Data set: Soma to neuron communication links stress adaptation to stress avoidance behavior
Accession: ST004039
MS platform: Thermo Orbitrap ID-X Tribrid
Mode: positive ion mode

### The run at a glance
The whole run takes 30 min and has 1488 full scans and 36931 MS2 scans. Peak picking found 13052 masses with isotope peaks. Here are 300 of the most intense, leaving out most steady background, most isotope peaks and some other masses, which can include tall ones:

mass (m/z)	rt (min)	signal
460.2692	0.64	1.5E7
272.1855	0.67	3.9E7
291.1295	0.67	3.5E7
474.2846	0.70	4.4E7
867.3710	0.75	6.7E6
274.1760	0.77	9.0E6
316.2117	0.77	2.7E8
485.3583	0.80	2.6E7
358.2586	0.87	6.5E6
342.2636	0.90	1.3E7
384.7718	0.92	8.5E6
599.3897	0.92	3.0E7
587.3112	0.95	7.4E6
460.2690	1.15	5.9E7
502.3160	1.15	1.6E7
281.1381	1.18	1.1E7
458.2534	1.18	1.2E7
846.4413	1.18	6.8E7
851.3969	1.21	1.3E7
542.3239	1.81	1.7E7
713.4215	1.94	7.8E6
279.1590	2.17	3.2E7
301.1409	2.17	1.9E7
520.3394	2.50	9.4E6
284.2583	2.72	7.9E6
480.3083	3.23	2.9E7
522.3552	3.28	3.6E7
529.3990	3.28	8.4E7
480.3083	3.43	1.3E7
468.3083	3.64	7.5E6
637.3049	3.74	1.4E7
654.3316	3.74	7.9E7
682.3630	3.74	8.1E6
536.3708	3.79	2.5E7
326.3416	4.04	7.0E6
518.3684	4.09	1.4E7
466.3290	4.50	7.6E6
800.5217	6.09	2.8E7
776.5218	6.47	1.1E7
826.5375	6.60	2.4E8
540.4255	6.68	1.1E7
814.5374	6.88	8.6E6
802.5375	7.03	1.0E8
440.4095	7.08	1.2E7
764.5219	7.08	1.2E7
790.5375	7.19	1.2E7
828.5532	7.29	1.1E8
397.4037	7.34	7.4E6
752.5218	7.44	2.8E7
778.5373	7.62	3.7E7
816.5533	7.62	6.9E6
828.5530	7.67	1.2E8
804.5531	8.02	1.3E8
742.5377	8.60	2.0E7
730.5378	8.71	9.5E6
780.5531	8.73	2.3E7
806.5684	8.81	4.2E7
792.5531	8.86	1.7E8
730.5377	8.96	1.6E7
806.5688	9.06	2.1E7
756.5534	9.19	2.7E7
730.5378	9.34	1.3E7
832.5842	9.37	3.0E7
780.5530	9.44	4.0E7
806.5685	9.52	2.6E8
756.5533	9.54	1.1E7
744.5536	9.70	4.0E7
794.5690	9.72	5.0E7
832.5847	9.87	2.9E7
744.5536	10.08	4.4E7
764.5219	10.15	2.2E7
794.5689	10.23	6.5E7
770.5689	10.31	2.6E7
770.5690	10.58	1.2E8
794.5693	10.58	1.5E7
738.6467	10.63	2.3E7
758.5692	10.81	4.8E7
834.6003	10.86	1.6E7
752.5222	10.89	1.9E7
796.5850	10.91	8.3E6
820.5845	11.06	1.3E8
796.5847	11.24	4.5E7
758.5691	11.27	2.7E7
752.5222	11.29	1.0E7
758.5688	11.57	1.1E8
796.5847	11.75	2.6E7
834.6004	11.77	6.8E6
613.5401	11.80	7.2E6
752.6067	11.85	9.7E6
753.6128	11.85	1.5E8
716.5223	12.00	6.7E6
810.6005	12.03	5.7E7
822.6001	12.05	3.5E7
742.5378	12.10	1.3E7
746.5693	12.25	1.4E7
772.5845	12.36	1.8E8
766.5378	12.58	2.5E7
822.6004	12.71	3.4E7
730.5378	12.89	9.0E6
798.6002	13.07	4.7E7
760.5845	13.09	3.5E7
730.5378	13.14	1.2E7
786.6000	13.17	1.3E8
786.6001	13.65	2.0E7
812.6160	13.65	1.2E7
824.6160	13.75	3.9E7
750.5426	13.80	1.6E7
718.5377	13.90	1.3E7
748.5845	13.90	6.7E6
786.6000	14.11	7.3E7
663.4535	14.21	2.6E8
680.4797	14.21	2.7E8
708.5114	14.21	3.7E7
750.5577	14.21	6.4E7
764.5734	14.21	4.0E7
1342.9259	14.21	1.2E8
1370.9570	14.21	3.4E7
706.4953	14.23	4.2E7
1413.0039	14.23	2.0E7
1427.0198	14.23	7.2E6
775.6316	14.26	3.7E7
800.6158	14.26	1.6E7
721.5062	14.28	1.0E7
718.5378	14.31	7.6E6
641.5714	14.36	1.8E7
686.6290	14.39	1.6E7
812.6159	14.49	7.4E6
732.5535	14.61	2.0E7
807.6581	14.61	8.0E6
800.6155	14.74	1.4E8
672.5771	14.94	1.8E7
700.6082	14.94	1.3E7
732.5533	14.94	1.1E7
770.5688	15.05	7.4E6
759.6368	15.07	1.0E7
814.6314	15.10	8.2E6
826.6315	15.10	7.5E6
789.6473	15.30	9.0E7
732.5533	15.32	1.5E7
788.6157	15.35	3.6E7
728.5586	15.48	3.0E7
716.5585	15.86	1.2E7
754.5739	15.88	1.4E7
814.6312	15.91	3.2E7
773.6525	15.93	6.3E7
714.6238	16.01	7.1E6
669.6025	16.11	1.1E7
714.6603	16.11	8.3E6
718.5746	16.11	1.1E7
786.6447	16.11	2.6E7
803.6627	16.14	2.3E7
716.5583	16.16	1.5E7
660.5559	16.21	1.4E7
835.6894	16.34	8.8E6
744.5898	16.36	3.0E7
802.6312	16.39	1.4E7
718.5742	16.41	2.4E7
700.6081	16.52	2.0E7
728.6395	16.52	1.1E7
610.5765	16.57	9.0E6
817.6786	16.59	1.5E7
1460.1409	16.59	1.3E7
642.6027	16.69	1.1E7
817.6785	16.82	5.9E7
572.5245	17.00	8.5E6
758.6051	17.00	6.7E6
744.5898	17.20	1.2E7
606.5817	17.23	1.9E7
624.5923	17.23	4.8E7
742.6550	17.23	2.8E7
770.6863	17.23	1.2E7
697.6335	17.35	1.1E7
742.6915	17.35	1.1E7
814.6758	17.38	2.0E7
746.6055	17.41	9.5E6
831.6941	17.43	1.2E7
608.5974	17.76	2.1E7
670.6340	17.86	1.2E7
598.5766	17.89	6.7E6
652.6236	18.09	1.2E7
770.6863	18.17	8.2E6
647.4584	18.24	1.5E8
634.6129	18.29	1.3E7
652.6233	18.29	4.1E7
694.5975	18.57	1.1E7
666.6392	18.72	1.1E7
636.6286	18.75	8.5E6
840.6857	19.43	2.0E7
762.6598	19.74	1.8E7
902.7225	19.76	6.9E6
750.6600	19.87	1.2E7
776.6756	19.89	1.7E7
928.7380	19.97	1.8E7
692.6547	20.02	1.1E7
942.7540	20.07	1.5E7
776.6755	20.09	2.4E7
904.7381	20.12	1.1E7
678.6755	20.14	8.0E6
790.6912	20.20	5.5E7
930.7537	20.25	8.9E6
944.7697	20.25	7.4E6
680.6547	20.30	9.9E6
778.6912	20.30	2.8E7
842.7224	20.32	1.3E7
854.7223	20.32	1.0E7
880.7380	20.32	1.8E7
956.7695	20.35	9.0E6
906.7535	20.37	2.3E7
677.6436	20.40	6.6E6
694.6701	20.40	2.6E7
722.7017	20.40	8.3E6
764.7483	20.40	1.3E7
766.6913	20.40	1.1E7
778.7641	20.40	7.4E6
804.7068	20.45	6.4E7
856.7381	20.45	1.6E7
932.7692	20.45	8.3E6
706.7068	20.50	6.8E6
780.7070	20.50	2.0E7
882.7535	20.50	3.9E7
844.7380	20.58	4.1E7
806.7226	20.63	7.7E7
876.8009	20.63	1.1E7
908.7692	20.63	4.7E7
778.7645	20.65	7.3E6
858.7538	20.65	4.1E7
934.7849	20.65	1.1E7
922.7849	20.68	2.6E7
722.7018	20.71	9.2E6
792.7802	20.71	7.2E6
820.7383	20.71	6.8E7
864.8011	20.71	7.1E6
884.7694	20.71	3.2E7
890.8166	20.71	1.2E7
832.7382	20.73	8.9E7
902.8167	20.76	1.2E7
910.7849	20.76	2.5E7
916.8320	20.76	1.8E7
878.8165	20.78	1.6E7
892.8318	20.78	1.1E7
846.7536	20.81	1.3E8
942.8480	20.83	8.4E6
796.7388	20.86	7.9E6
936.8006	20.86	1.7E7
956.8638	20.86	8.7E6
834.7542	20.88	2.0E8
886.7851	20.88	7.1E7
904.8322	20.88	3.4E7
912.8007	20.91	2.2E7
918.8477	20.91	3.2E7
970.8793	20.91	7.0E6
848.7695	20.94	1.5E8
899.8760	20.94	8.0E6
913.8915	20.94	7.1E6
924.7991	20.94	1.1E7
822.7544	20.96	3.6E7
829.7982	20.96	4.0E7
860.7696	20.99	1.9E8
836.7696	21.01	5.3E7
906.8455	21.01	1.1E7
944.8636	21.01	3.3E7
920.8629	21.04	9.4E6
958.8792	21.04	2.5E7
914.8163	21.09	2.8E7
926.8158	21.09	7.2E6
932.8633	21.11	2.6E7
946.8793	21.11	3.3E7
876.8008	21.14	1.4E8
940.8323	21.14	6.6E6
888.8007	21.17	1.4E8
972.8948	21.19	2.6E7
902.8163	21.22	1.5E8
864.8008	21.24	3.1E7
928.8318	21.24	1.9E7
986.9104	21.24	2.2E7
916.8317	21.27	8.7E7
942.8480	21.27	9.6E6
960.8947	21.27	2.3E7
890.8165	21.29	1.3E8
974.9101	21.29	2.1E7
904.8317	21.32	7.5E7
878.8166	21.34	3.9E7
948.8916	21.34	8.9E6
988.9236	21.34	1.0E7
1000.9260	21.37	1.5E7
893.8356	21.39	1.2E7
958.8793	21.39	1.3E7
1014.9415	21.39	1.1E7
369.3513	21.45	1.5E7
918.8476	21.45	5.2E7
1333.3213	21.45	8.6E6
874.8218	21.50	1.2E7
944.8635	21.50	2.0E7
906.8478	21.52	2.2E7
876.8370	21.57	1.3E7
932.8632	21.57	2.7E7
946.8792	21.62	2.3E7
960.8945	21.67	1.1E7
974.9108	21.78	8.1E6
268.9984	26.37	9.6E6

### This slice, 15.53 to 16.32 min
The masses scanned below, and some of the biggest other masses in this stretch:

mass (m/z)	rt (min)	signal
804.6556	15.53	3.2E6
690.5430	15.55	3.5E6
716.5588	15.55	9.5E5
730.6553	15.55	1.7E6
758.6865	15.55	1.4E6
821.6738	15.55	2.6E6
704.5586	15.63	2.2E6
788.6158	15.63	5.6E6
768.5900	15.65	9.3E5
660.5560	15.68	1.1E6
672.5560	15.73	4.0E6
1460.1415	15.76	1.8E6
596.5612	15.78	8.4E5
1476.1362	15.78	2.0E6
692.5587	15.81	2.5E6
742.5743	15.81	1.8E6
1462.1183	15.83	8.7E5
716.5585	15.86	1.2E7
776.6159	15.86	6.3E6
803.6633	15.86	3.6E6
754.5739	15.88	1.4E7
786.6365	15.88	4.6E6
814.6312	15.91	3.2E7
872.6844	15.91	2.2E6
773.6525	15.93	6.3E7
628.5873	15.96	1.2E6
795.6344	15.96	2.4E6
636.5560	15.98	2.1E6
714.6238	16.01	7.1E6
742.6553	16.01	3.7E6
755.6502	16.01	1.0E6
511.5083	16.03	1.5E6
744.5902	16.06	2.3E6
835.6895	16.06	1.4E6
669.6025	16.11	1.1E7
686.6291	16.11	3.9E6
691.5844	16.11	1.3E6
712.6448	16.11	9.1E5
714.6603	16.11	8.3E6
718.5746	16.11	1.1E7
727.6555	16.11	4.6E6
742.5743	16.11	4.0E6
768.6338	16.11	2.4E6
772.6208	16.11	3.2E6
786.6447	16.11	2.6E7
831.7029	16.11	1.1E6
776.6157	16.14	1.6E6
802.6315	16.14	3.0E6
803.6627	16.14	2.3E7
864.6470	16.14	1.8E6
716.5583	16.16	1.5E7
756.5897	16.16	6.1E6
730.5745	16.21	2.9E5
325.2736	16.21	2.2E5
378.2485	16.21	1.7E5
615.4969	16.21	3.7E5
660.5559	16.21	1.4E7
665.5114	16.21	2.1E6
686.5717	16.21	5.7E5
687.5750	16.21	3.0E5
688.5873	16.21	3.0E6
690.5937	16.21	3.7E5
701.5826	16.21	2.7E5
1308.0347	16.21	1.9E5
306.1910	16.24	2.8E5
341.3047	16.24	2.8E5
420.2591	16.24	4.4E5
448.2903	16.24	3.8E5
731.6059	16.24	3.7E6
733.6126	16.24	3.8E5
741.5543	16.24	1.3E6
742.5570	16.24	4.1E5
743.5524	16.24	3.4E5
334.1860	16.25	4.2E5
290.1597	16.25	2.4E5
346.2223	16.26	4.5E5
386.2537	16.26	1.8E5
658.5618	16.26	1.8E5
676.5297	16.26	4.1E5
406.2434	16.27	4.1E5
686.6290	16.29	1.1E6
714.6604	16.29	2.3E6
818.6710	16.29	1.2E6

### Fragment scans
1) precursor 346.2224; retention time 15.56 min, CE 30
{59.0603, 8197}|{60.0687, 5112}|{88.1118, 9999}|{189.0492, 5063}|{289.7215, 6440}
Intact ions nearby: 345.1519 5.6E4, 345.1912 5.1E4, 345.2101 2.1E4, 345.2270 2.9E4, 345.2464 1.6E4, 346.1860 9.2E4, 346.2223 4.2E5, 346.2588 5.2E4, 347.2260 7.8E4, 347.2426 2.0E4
Ion formula probably C17H32NO6+. A better scan would help confirm this. Much of the strong signal is not assigned to this ion.

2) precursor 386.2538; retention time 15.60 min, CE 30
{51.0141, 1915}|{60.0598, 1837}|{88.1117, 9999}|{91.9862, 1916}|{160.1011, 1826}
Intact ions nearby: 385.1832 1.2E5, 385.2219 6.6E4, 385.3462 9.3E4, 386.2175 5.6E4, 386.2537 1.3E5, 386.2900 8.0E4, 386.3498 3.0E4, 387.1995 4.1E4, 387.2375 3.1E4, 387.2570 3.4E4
Ion formula probably C20H36NO6+. A better scan would help confirm this. The spectrum may be mixed.
Peak formulas, by exact mass:
88.1117 C5H14N+

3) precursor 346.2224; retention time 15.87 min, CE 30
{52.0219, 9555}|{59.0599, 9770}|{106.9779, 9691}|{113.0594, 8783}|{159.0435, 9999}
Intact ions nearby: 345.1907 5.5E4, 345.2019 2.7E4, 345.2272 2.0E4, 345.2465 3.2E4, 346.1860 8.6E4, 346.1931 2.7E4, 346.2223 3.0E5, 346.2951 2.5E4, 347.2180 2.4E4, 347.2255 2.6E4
Ion formula probably C17H32NO6+. A better scan would help confirm this. Much of the strong signal is not assigned to this ion.

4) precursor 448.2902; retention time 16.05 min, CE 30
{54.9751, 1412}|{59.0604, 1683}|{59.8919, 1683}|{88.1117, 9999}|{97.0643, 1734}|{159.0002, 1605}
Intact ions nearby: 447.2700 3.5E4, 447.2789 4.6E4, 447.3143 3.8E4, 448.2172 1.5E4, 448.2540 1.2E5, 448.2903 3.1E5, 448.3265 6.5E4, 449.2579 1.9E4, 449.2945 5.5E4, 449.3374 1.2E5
By mass alone: 97.0643 C6H9O+, 88.1117 C5H14N+, 59.0604 C2H7N2+.

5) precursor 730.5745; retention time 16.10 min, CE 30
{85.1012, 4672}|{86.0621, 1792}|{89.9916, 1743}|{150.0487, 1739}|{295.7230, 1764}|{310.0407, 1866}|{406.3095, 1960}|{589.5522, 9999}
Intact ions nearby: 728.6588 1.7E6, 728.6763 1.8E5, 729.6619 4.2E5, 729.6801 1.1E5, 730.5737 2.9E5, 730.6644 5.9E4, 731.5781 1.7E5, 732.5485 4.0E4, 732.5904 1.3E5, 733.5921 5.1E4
Ion formula probably C41H81NO7P+.

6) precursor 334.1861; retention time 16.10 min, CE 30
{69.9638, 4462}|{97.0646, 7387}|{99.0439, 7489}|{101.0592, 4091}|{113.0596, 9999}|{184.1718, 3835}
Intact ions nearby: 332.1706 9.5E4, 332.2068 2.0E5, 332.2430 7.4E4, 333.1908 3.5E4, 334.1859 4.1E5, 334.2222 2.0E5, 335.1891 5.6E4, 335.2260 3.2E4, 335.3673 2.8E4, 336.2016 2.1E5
Ion formula probably C15H28NO7+. A better scan would help confirm this.
Peak formulas, by exact mass:
113.0596 C6H9O2+
101.0592 C5H9O2+
99.0439 C5H7O2+
97.0646 C6H9O+

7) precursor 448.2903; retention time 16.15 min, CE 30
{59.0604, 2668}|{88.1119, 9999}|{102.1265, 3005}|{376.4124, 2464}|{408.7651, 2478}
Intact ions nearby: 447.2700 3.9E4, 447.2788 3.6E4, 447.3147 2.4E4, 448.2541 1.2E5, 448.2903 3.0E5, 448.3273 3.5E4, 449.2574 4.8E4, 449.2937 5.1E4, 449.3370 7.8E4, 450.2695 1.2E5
By mass alone: 88.1119 C5H14N+, 59.0604 C2H7N2+.

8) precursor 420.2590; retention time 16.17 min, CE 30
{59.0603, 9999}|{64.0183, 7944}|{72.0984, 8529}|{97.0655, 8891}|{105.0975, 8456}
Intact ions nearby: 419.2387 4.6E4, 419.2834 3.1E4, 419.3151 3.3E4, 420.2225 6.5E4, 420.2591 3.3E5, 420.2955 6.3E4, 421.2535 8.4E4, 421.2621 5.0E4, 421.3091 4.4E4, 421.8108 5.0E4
Ion formula probably C20H38NO8+. A better scan would help confirm this. Much of the strong signal is not assigned to this ion.

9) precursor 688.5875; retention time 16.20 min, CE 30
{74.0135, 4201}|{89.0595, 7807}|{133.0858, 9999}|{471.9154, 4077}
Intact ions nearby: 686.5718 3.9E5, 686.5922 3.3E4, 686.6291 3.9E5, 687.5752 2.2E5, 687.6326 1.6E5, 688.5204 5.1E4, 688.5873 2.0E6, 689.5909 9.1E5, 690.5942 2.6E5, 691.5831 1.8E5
The ion is C43H78NO5+. A better scan would help confirm this.

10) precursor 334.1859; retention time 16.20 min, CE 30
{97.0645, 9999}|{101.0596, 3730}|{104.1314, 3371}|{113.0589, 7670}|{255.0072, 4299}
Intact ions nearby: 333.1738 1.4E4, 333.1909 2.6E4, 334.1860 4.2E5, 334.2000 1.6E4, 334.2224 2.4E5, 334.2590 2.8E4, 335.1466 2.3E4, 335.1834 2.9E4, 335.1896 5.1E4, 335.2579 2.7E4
The ion is C15H28NO7+. A better scan would help confirm this.
Peak formulas, by exact mass:
113.0589 C6H9O2+
101.0596 C5H9O2+
97.0645 C6H9O+

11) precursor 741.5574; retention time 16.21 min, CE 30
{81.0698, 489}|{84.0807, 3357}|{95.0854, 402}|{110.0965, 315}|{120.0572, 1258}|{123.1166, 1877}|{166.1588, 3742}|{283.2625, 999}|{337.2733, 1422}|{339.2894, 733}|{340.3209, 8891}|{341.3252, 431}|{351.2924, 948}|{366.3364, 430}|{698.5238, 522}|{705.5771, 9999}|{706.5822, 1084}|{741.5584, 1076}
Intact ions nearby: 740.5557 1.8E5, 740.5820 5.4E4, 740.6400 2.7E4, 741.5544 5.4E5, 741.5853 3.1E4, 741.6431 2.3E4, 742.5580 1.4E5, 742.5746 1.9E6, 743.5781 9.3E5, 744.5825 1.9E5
Ion formula probably C40H80NNaO7P+. What was isolated is the M+1 isotope of that ion.

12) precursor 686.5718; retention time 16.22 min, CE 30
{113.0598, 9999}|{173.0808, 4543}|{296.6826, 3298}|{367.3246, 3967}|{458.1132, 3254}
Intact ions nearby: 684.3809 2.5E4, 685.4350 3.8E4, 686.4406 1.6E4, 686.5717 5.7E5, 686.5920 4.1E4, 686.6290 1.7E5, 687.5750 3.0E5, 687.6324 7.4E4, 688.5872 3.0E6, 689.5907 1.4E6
Ion formula probably C43H76NO5+.
Peak formulas, by exact mass:
173.0808 C8H13O4+
113.0598 C6H9O2+

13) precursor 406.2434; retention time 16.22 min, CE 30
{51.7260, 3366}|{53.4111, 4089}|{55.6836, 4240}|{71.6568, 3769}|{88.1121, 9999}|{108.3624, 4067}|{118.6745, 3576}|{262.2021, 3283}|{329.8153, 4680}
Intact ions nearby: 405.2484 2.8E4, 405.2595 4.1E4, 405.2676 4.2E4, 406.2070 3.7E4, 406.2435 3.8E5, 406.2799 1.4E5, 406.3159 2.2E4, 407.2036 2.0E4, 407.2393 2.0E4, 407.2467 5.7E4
Ion formula probably C19H36NO8+. A better scan would help confirm this. Much of the strong signal is not assigned to this ion.

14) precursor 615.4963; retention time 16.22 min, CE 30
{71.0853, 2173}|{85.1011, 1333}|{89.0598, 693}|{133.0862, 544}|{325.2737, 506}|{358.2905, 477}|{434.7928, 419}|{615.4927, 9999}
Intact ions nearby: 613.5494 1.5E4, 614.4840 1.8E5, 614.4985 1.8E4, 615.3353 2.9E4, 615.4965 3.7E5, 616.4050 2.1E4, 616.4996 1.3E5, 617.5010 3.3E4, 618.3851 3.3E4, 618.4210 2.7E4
Ion formula probably C37H68NaO5+.
Peak formulas, by exact mass:
615.4927 C37H68NaO5+ precursor
325.2737 C20H37O3+
85.1011 C6H13+
71.0853 C5H11+

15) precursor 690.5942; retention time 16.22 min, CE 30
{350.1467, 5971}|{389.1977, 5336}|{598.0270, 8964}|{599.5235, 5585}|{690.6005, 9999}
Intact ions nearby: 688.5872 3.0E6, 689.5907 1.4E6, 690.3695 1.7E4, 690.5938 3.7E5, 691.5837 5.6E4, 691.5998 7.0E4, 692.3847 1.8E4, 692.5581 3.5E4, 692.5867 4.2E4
Ion formula probably C43H78NO5+. What was isolated is the M+2 isotope of that ion.

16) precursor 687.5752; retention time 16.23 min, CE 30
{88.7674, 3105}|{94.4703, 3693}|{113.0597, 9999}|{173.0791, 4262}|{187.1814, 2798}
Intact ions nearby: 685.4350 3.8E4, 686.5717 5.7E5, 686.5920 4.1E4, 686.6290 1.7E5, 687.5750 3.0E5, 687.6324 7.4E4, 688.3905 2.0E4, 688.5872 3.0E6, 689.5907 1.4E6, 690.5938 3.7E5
Ion formula probably C43H76NO5+. What was isolated is the M+1 isotope of that ion.

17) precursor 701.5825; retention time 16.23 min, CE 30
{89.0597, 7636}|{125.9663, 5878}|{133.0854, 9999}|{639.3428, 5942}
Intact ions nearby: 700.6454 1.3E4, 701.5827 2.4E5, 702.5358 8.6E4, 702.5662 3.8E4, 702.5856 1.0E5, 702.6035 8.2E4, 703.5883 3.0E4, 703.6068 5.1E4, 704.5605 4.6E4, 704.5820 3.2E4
Ion formula probably C43H77N2O5+. This ion alone may not settle the call.

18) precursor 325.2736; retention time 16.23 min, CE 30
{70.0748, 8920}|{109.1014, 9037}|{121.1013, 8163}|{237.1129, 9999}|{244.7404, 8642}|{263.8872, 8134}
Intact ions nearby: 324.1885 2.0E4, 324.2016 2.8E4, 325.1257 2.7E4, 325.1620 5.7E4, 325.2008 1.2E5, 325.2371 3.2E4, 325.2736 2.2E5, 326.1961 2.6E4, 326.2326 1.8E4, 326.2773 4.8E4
The ion is C20H37O3+. Possibly formed in the source. Much of the strong signal is not assigned to this ion. The spectrum may be mixed.

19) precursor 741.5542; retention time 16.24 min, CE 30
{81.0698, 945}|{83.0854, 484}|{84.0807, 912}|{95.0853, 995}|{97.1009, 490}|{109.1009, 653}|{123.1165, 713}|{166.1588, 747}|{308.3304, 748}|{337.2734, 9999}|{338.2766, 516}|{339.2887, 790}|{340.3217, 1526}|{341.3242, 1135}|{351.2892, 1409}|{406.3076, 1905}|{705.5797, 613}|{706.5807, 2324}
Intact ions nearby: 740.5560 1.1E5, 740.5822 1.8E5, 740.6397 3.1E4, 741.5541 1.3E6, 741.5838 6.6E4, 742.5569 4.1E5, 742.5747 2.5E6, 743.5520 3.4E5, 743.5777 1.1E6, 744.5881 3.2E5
By mass alone: 166.1588 C11H20N+, 123.1165 C9H15+, 109.1009 C8H13+, 95.0853 C7H11+, 84.0807 C5H10N+, 81.0698 C6H9+.

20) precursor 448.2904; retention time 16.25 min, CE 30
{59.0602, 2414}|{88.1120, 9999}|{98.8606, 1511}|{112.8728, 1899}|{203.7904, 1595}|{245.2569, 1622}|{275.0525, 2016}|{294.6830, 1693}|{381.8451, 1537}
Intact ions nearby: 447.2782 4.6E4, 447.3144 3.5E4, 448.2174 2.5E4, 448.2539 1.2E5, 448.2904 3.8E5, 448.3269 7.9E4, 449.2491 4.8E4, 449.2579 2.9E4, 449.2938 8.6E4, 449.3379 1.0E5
By mass alone: 88.1120 C5H14N+, 59.0602 C2H7N2+.

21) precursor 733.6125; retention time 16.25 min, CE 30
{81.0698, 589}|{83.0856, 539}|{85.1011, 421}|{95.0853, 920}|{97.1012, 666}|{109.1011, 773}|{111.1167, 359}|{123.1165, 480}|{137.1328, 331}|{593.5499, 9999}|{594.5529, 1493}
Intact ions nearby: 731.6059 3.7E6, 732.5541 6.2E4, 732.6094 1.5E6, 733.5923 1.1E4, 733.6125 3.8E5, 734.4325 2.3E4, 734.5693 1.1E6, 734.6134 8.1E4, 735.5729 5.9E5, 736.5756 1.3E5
Ion formula probably C41H84N2O6P+. What was isolated is the M+2 isotope of that ion.

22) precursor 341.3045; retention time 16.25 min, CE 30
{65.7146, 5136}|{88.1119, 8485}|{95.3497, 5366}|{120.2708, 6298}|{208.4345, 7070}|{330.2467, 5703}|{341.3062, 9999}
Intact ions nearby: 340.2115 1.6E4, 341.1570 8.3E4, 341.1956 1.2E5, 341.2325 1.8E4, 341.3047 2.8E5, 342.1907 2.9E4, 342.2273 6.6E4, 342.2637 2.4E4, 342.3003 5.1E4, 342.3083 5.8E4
Ion formula probably C21H41O3+. A better scan would help confirm this. Much of the strong signal is not assigned to this ion.

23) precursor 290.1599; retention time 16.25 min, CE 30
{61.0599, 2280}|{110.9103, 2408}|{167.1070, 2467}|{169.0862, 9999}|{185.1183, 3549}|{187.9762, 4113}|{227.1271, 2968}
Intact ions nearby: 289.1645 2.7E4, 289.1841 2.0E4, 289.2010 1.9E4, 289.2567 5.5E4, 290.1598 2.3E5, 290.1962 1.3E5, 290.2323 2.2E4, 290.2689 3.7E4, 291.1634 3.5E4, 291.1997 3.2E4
The ion is C13H24NO6+. A better scan would help confirm this.
Peak formulas, by exact mass:
227.1271 C12H19O4+ (CH5NO2 lost)
169.0862 C9H13O3+ (C4H11NO3 lost)
167.1070 C10H15O2+ (C3H9NO4 lost)

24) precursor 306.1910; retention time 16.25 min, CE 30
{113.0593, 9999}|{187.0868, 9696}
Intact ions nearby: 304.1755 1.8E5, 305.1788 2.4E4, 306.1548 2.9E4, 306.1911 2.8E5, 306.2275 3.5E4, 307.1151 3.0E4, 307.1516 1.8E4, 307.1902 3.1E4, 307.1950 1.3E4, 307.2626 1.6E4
Ion formula probably C14H28NO6+. This ion alone may not settle the call.
Peak formulas, by exact mass:
113.0593 C6H9O2+ (C8H19NO4 lost)

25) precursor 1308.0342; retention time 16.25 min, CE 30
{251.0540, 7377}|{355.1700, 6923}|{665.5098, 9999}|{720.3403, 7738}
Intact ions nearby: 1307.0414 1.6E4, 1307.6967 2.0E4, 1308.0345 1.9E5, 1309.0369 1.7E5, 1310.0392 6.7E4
The ion is C82H140NaO10+. This ion alone may not settle the call. Much of the strong signal is not assigned to this ion.

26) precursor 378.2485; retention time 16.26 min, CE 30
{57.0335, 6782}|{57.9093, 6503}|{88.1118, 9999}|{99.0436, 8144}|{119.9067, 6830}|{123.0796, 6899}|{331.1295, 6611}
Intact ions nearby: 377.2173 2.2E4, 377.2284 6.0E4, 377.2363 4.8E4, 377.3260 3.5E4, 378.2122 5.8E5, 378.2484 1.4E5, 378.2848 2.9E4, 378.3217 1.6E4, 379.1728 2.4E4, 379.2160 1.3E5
Ion formula probably C18H36NO7+. The spectrum may be mixed.
Peak formulas, by exact mass:
123.0796 C8H11O+
99.0436 C5H7O2+
88.1118 C5H14N+
57.0335 C3H5O+

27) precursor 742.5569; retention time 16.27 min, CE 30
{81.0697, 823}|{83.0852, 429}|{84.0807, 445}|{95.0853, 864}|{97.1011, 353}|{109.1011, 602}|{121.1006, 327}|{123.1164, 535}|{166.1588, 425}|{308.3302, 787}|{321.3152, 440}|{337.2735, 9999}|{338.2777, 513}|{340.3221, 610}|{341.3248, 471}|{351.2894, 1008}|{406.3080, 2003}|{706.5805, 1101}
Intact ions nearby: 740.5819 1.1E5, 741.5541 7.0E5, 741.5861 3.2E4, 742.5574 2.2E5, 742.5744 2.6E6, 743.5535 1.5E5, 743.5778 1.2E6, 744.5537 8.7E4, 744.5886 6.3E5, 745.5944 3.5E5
By mass alone: 123.1164 C9H15+, 109.1011 C8H13+, 95.0853 C7H11+, 81.0697 C6H9+. The spectrum may be mixed.

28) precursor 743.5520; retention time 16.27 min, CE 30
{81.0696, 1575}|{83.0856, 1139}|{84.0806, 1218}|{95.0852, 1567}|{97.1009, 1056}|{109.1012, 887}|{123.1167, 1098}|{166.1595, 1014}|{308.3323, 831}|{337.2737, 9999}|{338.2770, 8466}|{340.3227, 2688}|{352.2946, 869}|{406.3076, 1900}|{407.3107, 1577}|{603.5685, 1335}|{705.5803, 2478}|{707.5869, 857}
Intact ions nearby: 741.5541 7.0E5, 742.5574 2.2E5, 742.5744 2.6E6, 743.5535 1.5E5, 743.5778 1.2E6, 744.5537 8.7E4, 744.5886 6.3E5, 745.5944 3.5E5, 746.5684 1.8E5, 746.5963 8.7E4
By mass alone: 123.1167 C9H15+, 109.1012 C8H13+, 97.1009 C7H13+, 95.0852 C7H11+, 84.0806 C5H10N+, 83.0856 C6H11+, 81.0696 C6H9+. The spectrum may be mixed.

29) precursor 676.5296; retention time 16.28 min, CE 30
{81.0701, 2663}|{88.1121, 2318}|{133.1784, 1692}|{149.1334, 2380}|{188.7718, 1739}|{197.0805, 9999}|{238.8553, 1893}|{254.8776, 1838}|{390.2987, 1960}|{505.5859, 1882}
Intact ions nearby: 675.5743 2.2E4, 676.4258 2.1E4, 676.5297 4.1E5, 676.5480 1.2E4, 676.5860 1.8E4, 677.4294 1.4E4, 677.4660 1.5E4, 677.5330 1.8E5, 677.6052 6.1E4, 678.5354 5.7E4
Tentative formulas, best first: C44H70NO4+ 0.51. Assuming C44H70NO4+: fragments: 390.2987 C24H40NO3+, 197.0805 C10H13O4+, 81.0701 C6H9+.

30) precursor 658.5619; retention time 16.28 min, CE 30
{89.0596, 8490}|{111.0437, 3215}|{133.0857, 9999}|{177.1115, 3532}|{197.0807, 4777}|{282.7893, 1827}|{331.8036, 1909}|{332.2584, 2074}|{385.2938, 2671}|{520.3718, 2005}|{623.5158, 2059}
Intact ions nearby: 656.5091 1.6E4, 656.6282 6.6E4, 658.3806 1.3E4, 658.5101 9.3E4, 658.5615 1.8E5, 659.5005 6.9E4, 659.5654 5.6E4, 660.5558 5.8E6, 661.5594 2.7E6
The ion is C38H76NO7+. A better scan would help confirm this.
Peak formulas, by exact mass:
385.2938 C22H41O5+
332.2584 C21H34NO2+
197.0807 C10H13O4+
111.0437 C6H7O2+

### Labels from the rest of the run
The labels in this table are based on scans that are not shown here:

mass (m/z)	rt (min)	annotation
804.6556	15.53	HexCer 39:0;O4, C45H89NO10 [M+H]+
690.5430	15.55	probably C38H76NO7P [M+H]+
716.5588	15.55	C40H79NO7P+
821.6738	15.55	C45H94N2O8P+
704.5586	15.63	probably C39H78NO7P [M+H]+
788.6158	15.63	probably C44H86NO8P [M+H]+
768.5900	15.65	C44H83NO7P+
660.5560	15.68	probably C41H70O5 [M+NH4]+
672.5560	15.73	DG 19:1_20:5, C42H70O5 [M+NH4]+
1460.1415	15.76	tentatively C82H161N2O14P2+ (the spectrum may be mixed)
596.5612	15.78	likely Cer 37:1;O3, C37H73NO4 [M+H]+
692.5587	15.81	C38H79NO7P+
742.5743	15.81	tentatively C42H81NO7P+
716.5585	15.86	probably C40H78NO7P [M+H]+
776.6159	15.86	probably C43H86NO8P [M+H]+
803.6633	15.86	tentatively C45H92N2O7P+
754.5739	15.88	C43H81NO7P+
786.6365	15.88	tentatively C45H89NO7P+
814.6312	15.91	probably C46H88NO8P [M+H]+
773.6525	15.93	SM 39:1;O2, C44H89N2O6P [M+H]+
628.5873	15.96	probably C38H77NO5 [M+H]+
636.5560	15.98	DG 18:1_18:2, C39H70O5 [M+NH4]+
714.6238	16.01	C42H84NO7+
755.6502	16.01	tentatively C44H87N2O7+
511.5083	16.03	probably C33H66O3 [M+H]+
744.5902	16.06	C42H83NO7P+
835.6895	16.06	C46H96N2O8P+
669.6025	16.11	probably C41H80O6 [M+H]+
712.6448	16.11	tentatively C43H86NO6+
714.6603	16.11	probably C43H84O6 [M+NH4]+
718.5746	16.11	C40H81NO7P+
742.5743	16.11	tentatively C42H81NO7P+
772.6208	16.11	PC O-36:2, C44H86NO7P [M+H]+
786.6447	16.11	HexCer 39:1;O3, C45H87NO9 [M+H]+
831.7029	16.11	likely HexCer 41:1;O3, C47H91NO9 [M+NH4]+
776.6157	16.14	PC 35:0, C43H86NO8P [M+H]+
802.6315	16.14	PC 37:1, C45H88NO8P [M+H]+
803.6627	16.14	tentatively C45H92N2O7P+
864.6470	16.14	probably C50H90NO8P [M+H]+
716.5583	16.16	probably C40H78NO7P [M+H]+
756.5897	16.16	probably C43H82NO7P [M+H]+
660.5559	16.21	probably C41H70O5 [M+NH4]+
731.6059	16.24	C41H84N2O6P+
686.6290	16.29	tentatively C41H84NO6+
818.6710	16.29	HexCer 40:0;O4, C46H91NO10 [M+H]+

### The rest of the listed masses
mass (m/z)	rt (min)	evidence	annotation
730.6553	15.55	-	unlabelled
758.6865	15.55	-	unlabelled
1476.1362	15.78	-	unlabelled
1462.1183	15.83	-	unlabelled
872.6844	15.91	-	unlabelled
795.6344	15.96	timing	probably [M+Na]+ of the molecule that gives 773.6525 (SM 39:1;O2)
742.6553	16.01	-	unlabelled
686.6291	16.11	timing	probably [M+NH4]+ of the molecule that gives 669.6025 (C41H80O6)
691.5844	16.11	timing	probably [M+Na]+ of the molecule that gives 669.6025 (C41H80O6)
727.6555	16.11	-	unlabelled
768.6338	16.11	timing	probably [M+H-H2O]+ of the molecule that gives 786.6447 (HexCer 39:1;O3)
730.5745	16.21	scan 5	tentatively C41H81NO7P+
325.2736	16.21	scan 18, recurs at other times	probably C20H37O3+ (the spectrum may be mixed) (perhaps background, or a peak's tail)
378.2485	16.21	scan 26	tentatively C18H36NO7+ (the spectrum may be mixed)
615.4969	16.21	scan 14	tentatively C37H68NaO5+
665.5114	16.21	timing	probably [M+Na]+ of the molecule that gives 660.5559 (C41H70O5)
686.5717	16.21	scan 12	tentatively C43H76NO5+
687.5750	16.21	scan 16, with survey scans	probably an isotope peak of 686.5717
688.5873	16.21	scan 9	probably C43H78NO5+
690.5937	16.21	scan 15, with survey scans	probably an isotope peak of 688.5873
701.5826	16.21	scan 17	tentatively C43H77N2O5+
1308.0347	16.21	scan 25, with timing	probably [2M+Na]+ of the molecule that gives 660.5559 (C41H70O5)
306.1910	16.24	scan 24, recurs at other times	tentatively C14H28NO6+ (perhaps background, or a peak's tail)
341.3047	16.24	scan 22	tentatively C21H41O3+ (the spectrum may be mixed)
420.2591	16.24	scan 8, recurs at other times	tentatively C20H38NO8+ (the spectrum may be mixed) (perhaps background, or a peak's tail)
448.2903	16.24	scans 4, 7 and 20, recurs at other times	unlabelled (perhaps background, or a peak's tail)
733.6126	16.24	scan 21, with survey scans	probably an isotope peak of 731.6059
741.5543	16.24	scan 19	unlabelled
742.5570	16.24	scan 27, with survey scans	probably an isotope peak of 741.5543
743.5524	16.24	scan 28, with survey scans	probably an isotope peak of 741.5543
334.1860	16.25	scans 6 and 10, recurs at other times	tentatively C15H28NO7+ (perhaps background, or a peak's tail)
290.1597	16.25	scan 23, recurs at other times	probably C13H24NO6+ (perhaps background, or a peak's tail)
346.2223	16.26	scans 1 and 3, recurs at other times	tentatively C17H32NO6+ (the spectrum may be mixed) (perhaps background, or a peak's tail)
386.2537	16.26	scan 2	tentatively C20H36NO6+ (the spectrum may be mixed)
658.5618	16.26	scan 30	probably C38H76NO7+
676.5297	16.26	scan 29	unlabelled
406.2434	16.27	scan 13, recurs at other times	tentatively C19H36NO8+ (the spectrum may be mixed) (perhaps background, or a peak's tail)
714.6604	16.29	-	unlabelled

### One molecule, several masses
- At 15.93 min, 2 masses probably come from one molecule, SM 39:1;O2 (C44H89N2O6P): 773.6525 [M+H]+ and 795.6344 [M+Na]+.
- At 16.11 min, 2 masses probably come from one molecule, HexCer 39:1;O3 (C45H87NO9): 786.6447 [M+H]+ and 768.6338 [M+H-H2O]+.
- At 16.11 min, 3 masses probably come from one molecule, C41H80O6: 669.6025 [M+H]+, 691.5844 [M+Na]+ and 686.6291 [M+NH4]+.
- At 16.21 min, 3 masses probably come from one molecule, C41H70O5: 660.5559 [M+NH4]+, 665.5114 [M+Na]+ and 1308.0347 [2M+Na]+.